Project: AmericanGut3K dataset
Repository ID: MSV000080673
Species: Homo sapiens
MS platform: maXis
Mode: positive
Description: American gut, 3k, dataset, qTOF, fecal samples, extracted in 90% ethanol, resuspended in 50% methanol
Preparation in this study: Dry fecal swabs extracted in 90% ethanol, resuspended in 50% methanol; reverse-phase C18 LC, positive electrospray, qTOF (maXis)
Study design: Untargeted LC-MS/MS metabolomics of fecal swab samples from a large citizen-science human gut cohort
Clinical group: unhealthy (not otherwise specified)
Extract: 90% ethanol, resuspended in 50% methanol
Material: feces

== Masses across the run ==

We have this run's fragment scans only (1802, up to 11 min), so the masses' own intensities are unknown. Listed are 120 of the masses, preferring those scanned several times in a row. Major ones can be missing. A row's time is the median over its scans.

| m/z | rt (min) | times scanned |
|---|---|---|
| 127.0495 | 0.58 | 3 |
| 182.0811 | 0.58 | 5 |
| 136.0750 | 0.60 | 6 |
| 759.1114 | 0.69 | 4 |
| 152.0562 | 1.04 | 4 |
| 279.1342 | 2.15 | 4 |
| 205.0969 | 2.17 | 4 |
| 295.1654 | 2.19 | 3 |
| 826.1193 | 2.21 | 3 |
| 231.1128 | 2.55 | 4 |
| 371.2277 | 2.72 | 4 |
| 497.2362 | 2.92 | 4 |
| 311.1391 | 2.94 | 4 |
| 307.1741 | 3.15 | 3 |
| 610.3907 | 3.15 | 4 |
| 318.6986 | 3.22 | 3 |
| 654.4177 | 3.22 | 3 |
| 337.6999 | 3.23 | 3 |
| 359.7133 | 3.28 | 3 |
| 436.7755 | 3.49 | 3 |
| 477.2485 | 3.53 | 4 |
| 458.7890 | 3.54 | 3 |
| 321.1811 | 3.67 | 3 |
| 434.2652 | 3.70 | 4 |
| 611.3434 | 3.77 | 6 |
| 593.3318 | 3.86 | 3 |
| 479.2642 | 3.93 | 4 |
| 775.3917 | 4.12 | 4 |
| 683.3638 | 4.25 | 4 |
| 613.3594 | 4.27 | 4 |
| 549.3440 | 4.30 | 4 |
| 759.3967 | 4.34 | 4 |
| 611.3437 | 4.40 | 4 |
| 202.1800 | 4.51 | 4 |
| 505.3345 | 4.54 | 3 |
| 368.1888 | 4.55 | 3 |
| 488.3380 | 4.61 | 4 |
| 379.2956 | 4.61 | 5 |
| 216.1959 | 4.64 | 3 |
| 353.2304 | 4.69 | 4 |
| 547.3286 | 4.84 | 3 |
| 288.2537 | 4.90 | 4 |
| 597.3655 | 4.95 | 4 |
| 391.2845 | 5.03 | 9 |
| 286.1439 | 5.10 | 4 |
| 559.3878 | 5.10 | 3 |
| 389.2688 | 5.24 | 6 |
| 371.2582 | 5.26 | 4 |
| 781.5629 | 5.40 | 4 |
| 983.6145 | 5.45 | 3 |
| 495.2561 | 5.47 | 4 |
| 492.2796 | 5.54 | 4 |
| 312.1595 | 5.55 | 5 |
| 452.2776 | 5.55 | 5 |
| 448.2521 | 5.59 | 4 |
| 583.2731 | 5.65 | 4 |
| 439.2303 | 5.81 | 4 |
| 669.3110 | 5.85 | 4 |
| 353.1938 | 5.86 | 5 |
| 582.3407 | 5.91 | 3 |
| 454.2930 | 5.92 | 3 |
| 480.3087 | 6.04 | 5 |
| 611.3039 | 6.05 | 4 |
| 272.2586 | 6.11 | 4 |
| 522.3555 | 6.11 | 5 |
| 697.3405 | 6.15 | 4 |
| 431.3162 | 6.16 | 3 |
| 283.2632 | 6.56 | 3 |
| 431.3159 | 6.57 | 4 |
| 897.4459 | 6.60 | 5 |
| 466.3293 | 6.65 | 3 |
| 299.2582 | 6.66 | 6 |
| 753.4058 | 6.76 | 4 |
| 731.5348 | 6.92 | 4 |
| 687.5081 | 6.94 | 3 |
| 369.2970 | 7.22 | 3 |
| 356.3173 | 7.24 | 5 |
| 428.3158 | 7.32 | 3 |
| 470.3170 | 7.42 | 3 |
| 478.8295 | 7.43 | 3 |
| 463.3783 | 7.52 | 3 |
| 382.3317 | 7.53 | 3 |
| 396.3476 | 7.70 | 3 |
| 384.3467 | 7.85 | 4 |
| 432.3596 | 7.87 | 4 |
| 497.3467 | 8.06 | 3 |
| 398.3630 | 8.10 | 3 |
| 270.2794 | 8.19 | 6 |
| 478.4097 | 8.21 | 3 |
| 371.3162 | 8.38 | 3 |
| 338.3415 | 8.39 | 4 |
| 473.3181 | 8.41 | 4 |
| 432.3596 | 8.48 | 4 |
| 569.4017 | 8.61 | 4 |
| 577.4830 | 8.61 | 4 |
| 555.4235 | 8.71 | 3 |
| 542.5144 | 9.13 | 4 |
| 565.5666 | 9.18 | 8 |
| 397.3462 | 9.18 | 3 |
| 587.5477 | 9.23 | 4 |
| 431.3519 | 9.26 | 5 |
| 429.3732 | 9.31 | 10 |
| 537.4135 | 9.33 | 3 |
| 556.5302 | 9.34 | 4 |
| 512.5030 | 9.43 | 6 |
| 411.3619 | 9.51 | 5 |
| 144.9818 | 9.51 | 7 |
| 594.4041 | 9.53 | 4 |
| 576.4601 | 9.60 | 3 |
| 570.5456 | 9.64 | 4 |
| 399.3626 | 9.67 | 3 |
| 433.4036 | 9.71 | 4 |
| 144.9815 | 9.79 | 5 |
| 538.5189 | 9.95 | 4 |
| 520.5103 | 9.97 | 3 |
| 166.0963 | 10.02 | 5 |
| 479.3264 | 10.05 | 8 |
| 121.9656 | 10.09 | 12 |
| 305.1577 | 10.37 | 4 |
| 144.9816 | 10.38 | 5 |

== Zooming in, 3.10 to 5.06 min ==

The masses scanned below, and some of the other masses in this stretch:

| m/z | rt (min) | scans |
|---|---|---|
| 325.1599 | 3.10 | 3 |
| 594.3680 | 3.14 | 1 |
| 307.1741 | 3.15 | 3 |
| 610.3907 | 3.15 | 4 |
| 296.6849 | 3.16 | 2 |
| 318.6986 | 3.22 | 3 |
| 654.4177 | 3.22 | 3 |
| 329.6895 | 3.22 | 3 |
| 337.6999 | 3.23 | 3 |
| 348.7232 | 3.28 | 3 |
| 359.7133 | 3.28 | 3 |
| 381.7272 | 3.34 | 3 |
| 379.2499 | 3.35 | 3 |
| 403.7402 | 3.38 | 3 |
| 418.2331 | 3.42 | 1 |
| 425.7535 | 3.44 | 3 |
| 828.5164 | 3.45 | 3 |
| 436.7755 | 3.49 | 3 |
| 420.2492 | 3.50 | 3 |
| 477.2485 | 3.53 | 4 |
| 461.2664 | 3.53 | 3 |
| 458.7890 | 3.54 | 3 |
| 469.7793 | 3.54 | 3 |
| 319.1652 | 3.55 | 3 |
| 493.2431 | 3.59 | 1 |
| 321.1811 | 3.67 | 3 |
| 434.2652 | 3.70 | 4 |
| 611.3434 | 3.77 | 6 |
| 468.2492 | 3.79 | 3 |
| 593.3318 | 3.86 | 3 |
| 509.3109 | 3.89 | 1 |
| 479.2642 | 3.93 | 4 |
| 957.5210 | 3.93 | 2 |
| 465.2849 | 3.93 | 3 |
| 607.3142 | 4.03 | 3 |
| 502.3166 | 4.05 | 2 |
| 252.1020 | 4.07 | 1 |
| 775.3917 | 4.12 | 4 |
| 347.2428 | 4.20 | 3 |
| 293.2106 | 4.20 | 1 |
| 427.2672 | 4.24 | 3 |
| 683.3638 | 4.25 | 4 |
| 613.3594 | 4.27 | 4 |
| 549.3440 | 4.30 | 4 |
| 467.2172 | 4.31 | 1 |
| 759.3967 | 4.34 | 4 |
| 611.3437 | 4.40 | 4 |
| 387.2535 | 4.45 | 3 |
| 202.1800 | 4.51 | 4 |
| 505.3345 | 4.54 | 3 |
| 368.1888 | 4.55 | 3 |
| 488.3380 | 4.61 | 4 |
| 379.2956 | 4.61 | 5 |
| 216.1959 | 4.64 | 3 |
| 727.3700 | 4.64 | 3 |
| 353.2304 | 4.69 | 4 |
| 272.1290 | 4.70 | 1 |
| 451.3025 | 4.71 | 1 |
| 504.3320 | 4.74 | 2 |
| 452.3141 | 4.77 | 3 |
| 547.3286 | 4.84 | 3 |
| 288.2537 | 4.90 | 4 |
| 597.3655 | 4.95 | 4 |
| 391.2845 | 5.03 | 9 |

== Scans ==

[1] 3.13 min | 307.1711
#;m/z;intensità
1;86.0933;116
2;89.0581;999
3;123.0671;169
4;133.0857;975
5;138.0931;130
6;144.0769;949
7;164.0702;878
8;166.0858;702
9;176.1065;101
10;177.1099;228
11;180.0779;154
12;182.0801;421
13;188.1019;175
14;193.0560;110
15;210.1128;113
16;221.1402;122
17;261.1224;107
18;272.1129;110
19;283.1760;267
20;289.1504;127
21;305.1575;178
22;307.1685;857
Unknown.

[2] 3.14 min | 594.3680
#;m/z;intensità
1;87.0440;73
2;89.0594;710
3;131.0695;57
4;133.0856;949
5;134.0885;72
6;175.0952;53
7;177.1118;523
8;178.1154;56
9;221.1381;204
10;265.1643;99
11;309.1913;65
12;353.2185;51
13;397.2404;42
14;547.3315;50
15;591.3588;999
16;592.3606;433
Likely formula C25H52O14 ([M+NH4]+, ion C25H56NO14+). Confidence 0.89. Likely class: Organooxygen compounds.
Assigned peaks: 87.0440: C4H7O2+; 89.0594: C4H9O2+; 131.0695: C6H11O3+; 133.0856: C6H13O3+; 175.0952: C8H15O4+; 177.1118: C8H17O4+; 221.1381: C10H21O5+; 265.1643: C12H25O6+; 547.3315: C24H51O13+
Chance of each structure for C25H52O14 [M+NH4]+: OCCOCCOCCOCCOCCOCCOCCOCCOCCOCCOCCOCCOCO (in silico), p=8%; OCCOCCOCCOCCOCCOCCOCCOCCOCCOCCOCCOCC(O)CO (in silico), p=5%; something else, p=87%

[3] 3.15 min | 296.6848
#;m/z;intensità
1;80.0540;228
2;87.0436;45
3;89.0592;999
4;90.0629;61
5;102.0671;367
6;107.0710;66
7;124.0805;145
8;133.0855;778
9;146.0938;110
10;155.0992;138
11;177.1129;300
Low-mass fragments fit 89.0592 C4H9O2+.

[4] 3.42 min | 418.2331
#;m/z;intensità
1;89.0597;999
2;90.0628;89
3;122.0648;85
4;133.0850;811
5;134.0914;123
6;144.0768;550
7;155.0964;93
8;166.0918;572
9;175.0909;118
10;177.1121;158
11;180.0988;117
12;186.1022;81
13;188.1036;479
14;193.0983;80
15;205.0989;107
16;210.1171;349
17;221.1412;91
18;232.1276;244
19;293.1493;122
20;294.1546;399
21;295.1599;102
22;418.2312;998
Low-mass fragments fit 144.0768 C5H10N3O2+, 89.0597 C4H9O2+.

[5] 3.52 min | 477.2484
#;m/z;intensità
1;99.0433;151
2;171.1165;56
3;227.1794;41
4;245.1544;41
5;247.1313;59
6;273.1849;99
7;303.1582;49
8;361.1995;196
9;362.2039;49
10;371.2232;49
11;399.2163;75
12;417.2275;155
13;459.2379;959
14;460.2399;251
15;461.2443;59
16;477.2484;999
Likely formula C26H36O8 ([M+H]+, ion C26H37O8+). Confidence 0.92.
Assigned peaks: 99.0433: C5H7O2+; 171.1165: C13H15+; 227.1794: C17H23+; 247.1313: C15H19O3+; 273.1849: C18H25O2+; 303.1582: C18H23O4+; 361.1995: C21H29O5+; 399.2163: C24H31O5+; 459.2379: C26H35O7+; 477.2484: C26H37O8+ (precursor)

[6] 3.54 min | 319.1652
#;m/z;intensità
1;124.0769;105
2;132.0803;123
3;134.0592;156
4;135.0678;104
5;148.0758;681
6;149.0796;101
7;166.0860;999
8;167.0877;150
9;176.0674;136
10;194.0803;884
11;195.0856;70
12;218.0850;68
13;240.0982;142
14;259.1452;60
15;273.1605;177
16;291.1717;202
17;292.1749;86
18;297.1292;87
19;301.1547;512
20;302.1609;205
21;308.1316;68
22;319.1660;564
Likely formula C17H22N2O4 ([M+H]+, ion C17H23N2O4+). Confidence 0.93.
Assigned peaks: 132.0803: C9H10N+; 134.0592: C8H8NO+; 135.0678: C8H9NO+•; 148.0758: C9H10NO+; 166.0860: C9H12NO2+; 194.0803: C10H12NO3+; 301.1547: C17H21N2O3+; 319.1660: C17H23N2O4+ (precursor)

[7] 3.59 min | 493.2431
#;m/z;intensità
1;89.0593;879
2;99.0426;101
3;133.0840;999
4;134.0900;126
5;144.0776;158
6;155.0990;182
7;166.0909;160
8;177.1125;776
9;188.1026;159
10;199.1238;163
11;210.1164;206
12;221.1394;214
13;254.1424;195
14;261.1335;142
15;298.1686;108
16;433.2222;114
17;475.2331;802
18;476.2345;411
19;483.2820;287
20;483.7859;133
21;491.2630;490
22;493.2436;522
Ion formula probably C26H37O9+. A better scan would help confirm this.

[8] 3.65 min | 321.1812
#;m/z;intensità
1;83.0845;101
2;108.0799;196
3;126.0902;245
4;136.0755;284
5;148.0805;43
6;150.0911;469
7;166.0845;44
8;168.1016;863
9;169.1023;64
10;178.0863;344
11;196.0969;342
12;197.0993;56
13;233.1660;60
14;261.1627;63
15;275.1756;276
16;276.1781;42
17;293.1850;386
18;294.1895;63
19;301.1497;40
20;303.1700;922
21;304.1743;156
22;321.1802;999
Likely formula C17H24N2O4 ([M+H]+, ion C17H25N2O4+). Confidence 0.90.
Assigned peaks: 83.0845: C6H11+; 108.0799: C7H10N+; 126.0902: C7H12NO+; 136.0755: C8H10NO+; 150.0911: C9H12NO+; 168.1016: C9H14NO2+; 178.0863: C10H12NO2+; 196.0969: C10H14NO3+; 275.1756: C16H23N2O2+; 293.1850: C16H25N2O3+; 303.1700: C17H23N2O3+; 321.1802: C17H25N2O4+ (precursor)

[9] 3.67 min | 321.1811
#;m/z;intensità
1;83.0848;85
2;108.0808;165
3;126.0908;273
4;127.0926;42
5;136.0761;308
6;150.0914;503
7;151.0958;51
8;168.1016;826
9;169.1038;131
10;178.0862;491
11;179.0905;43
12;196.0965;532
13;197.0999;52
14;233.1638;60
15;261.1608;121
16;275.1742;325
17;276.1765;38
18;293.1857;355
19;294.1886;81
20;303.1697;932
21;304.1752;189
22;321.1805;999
Composition C17H25N2O4+; not identified further. Confidence 1.00.
Assigned peaks: 83.0848: C6H11+; 108.0808: C7H10N+; 126.0908: C7H12NO+; 136.0761: C8H10NO+; 150.0914: C9H12NO+; 168.1016: C9H14NO2+; 178.0862: C10H12NO2+; 196.0965: C10H14NO3+; 233.1638: C14H21N2O+; 275.1742: C16H23N2O2+; 293.1857: C16H25N2O3+; 303.1697: C17H23N2O3+; 321.1805: C17H25N2O4+ (precursor)

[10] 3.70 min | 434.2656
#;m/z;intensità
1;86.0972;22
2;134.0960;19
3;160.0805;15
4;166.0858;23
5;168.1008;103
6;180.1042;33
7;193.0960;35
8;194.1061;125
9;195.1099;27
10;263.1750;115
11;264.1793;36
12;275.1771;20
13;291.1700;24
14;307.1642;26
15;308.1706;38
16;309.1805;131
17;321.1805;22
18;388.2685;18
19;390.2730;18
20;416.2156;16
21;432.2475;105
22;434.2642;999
Composition C23H36N3O5+; not identified further. Confidence 0.94.
Assigned peaks: 86.0972: C5H12N+; 134.0960: C9H12N+; 166.0858: C9H12NO2+; 168.1008: C9H14NO2+; 193.0960: C10H13N2O2+; 263.1750: C15H23N2O2+; 291.1700: C16H23N2O3+; 307.1642: C16H23N2O4+; 309.1805: C16H25N2O4+; 321.1805: C17H25N2O4+; 390.2730: C22H36N3O3+; 434.2642: C23H36N3O5+ (precursor)

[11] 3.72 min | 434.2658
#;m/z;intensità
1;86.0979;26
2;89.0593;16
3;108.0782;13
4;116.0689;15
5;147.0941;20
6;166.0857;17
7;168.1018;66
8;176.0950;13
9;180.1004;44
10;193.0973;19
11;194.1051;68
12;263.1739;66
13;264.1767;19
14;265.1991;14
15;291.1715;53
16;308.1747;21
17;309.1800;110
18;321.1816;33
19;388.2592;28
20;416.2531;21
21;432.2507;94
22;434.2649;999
Composition C23H36N3O5+; not identified further. Confidence 0.94.
Assigned peaks: 166.0857: C9H12NO2+; 168.1018: C9H14NO2+; 180.1004: C10H14NO2+; 193.0973: C10H13N2O2+; 194.1051: C10H14N2O2+•; 263.1739: C15H23N2O2+; 309.1800: C16H25N2O4+; 388.2592: C22H34N3O3+; 416.2531: C23H34N3O4+; 434.2649: C23H36N3O5+ (precursor)

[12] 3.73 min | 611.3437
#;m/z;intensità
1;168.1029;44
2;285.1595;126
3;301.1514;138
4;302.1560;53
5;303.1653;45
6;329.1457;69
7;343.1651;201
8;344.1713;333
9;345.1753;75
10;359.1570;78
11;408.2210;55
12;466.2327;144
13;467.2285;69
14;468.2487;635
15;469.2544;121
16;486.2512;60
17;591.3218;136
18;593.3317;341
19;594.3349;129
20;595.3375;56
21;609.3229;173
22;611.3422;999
Likely formula C33H46N4O7 ([M+H]+, ion C33H47N4O7+). Confidence 0.94. Likely class: Tetrapyrroles and derivatives.
Assigned peaks: 285.1595: C17H21N2O2+; 301.1514: C14H23NO6+•; 303.1653: C12H23N4O5+; 329.1457: C15H23NO7+•; 343.1651: C19H23N2O4+; 344.1713: C19H24N2O4+•; 466.2327: C26H32N3O5+; 467.2285: C25H31N4O5+; 468.2487: C26H34N3O5+; 593.3317: C33H45N4O6+; 611.3422: C33H47N4O7+ (precursor)
Chance of each structure for C33H46N4O7 [M+H]+: CCC1C(C=C2NC(Cc3[nH]c(CC4NC(=O)C(C(C)O)=C4C)c(C)c3CCC(=O)O)=C(CCC(=O)O)C2C)NC(=O)C1C, p=6%; CC=C1C(O)NC(Cc2[nH]c(C=c3[nH]c(=C(O)C4NC(=O)C(C)C4CC)c(C)c3CCC(=O)O)c(CCC(=O)O)c2C)C1C, p=6%; something else, p=88%

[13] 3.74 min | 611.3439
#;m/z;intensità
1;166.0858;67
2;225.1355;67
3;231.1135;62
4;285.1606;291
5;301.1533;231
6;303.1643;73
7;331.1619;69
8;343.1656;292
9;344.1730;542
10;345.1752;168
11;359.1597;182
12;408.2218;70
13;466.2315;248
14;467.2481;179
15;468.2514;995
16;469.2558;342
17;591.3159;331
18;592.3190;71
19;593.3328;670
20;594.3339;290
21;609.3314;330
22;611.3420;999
Likely formula C33H46N4O7 ([M+H]+, ion C33H47N4O7+). Confidence 0.93. Likely class: Tetrapyrroles and derivatives.
Assigned peaks: 166.0858: C9H12NO2+; 301.1533: C17H21N2O3+; 344.1730: C19H24N2O4+•; 359.1597: C19H23N2O5+; 466.2315: C26H32N3O5+; 467.2481: C22H35N4O7+; 468.2514: C31H34NO3+; 593.3328: C33H45N4O6+; 611.3420: C33H47N4O7+ (precursor)
Chance of each structure for C33H46N4O7 [M+H]+: CCC1C(C=C2NC(Cc3[nH]c(CC4NC(=O)C(C(C)O)=C4C)c(C)c3CCC(=O)O)=C(CCC(=O)O)C2C)NC(=O)C1C, p=6%; CC=C1C(O)NC(Cc2[nH]c(C=c3[nH]c(=C(O)C4NC(=O)C(C)C4CC)c(C)c3CCC(=O)O)c(CCC(=O)O)c2C)C1C, p=6%; something else, p=88%

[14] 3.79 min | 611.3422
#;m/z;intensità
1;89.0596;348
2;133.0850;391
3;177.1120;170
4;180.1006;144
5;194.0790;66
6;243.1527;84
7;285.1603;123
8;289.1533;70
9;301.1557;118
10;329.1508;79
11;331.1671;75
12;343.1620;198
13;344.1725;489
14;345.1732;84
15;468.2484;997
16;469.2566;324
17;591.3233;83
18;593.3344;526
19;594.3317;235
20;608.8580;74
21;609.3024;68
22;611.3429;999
Likely formula C33H46N4O7 ([M+H]+, ion C33H47N4O7+). Confidence 0.92. Likely class: Tetrapyrroles and derivatives.
Assigned peaks: 180.1006: C10H14NO2+; 289.1533: C16H21N2O3+; 301.1557: C20H19N3+•; 343.1620: C16H25NO7+•; 344.1725: C19H24N2O4+•; 468.2484: C26H34N3O5+; 469.2566: C28H37O6+; 611.3429: C33H47N4O7+ (precursor)

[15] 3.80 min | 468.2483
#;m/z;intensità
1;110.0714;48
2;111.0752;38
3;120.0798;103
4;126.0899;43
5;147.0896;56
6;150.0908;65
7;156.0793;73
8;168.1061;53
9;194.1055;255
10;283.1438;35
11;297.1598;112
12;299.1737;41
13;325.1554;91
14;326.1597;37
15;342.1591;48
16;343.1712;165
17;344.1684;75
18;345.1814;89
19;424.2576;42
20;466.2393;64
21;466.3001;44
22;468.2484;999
Losses from the precursor: CO2 to 424.2576. Low-mass fragments fit 150.0908 C9H12NO+, 110.0714 C5H8N3+.

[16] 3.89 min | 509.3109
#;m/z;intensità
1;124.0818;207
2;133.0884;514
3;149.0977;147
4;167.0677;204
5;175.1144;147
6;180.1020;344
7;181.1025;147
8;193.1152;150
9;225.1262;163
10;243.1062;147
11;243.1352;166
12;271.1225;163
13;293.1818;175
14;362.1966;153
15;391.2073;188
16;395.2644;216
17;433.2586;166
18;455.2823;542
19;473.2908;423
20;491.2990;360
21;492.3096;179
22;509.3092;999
Losses from the precursor: H2O to 491.2990.

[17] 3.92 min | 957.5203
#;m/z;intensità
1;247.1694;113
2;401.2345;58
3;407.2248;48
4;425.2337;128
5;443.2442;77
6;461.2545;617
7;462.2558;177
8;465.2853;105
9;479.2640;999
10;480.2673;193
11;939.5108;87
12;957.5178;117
Ion formula probably C52H77O16+.

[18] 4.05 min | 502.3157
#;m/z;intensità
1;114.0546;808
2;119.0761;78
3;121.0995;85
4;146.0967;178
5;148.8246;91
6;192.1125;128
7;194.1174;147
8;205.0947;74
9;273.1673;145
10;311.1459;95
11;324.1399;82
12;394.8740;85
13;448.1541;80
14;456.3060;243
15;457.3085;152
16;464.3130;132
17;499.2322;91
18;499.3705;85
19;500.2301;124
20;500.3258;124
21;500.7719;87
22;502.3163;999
Ion formula probably C29H44NO6+. A better scan would help confirm this.

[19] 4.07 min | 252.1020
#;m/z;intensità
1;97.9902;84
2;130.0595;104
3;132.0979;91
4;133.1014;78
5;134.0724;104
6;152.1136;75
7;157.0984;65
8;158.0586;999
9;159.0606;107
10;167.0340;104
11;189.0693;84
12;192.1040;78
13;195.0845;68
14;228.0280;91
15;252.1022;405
Ion formula probably C16H14NO2+. A better scan would help confirm this.

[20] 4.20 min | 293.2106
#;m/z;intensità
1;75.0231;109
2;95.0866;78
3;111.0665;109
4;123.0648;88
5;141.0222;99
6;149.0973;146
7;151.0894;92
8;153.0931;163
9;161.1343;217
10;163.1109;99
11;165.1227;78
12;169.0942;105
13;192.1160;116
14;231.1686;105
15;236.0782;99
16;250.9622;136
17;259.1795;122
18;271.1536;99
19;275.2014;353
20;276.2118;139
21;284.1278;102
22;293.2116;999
Ion formula probably C18H29O3+. A better scan would help confirm this.

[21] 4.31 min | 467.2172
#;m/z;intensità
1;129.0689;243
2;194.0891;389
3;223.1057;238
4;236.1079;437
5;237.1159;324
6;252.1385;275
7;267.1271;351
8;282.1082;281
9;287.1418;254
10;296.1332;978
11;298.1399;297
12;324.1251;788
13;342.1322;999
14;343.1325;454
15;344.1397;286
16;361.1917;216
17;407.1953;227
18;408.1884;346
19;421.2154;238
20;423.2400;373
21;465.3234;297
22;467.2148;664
Composition C26H31N2O6+; not identified further. A better scan would help confirm this.

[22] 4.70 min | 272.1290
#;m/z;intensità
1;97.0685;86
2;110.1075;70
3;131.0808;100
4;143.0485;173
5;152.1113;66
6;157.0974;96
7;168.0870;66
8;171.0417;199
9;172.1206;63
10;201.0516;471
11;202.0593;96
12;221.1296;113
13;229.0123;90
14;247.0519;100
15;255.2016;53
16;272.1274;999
Ion formula probably C16H18NO3+. A better scan would help confirm this.

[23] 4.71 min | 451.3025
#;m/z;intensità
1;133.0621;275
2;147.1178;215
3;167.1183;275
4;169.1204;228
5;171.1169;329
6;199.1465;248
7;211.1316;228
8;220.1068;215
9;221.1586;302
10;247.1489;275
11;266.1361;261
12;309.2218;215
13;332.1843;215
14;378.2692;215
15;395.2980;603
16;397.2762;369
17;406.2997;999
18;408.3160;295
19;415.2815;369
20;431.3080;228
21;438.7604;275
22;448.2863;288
Losses from the precursor: 2 H2O to 415.2815.

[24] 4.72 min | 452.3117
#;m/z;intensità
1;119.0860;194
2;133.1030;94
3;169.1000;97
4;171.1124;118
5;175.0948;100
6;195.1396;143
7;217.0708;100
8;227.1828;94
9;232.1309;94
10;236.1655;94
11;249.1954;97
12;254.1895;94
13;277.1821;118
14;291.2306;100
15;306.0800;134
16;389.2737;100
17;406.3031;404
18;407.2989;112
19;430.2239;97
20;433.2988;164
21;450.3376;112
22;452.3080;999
Low-mass fragments fit 171.1124 C8H15N2O2+.

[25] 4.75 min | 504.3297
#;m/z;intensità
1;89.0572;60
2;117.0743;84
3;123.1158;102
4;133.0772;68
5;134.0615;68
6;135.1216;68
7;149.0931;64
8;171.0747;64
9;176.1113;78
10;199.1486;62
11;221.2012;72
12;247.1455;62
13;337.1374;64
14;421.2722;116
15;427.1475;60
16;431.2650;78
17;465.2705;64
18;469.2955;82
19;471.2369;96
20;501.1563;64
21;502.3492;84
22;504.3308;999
Ion formula probably C27H47NNaO6+. Another ion of the same compound would help confirm this.

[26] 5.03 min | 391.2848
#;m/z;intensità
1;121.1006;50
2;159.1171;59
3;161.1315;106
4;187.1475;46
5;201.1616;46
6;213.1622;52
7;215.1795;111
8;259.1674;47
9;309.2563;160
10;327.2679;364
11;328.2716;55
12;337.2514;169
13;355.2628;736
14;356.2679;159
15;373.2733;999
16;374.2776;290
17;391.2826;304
Composition C24H39O4+; not identified further. Confidence 1.00. Likely class: Steroids and steroid derivatives.
Assigned peaks: 121.1006: C9H13+; 159.1171: C12H15+; 161.1315: C12H17+; 187.1475: C14H19+; 213.1622: C16H21+; 215.1795: C16H23+; 309.2563: C23H33+; 327.2679: C23H35O+; 337.2514: C24H33O+; 355.2628: C24H35O2+; 373.2733: C24H37O3+; 391.2826: C24H39O4+ (precursor)

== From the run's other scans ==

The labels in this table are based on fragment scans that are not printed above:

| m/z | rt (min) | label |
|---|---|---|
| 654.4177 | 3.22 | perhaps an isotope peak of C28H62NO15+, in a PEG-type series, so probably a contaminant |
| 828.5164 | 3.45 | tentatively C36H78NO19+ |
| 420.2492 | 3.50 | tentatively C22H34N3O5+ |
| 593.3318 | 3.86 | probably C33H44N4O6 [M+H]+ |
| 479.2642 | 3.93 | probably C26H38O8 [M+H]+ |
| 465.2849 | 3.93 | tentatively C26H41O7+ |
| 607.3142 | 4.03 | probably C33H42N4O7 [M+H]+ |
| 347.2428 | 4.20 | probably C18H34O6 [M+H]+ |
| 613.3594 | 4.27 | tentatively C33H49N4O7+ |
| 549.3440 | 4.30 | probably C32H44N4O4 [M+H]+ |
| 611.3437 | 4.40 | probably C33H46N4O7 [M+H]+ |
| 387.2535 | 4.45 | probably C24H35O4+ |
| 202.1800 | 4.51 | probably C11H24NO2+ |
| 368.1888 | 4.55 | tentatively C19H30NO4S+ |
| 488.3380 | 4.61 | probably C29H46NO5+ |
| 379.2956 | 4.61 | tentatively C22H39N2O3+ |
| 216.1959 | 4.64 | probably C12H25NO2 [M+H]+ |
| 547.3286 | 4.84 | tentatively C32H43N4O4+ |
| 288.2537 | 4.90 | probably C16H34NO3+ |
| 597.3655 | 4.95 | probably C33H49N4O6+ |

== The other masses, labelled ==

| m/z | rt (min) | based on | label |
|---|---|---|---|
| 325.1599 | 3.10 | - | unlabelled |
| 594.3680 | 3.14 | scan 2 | probably C25H52O14 [M+NH4]+ |
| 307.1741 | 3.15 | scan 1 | unlabelled |
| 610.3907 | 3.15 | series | likely an ethoxylated polymer, in a series 44.026 Da apart in neutral mass |
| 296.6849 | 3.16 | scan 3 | unlabelled |
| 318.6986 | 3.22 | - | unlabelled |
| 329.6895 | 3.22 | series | likely an ethoxylated polymer, in a series 44.026 Da apart in neutral mass |
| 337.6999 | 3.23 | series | likely an ethoxylated polymer, in a series 44.026 Da apart in neutral mass |
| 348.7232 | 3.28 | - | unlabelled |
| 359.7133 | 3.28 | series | likely an ethoxylated polymer, in a series 44.026 Da apart in neutral mass |
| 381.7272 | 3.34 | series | likely an ethoxylated polymer, in a series 44.026 Da apart in neutral mass |
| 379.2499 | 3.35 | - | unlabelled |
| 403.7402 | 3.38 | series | likely an ethoxylated polymer, in a series 44.026 Da apart in neutral mass |
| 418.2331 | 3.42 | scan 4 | unlabelled |
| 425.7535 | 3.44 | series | likely an ethoxylated polymer, in a series 44.026 Da apart in neutral mass |
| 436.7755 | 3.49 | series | likely an ethoxylated polymer, in a series 44.026 Da apart in neutral mass |
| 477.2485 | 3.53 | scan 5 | probably C26H36O8 [M+H]+ |
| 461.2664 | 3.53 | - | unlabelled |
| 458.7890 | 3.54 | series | likely an ethoxylated polymer, in a series 44.026 Da apart in neutral mass |
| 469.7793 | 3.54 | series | likely an ethoxylated polymer, in a series 44.026 Da apart in neutral mass |
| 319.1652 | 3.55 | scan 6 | probably C17H22N2O4 [M+H]+ |
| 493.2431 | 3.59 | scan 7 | tentatively C26H37O9+ |
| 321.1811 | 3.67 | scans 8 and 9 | probably C17H24N2O4 [M+H]+ |
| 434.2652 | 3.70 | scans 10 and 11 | C23H36N3O5+ |
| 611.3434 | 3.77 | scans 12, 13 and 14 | probably C33H46N4O7 [M+H]+ |
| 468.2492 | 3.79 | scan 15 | unlabelled |
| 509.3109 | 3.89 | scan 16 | unlabelled |
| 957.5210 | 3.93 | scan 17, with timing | probably [2M+H]+ of the molecule that gives 479.2642 (C26H38O8) |
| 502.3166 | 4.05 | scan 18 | tentatively C29H44NO6+ |
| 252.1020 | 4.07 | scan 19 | tentatively C16H14NO2+ |
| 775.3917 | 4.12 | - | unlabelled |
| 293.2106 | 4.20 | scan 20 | tentatively C18H29O3+ |
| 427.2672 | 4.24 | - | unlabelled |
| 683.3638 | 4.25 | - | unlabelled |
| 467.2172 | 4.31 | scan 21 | probably C26H31N2O6+ |
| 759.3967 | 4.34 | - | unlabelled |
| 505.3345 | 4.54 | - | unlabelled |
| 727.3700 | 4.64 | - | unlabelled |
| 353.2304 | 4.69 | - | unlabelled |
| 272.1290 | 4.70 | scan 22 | tentatively C16H18NO3+ |
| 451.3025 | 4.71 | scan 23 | unlabelled |
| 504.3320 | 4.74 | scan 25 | tentatively C27H47NNaO6+ |
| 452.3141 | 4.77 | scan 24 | unlabelled |
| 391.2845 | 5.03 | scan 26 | C24H39O4+ |

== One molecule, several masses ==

- At 3.93 min, 2 masses probably come from one molecule, C26H38O8: 479.2642 [M+H]+ and 957.5210 [2M+H]+.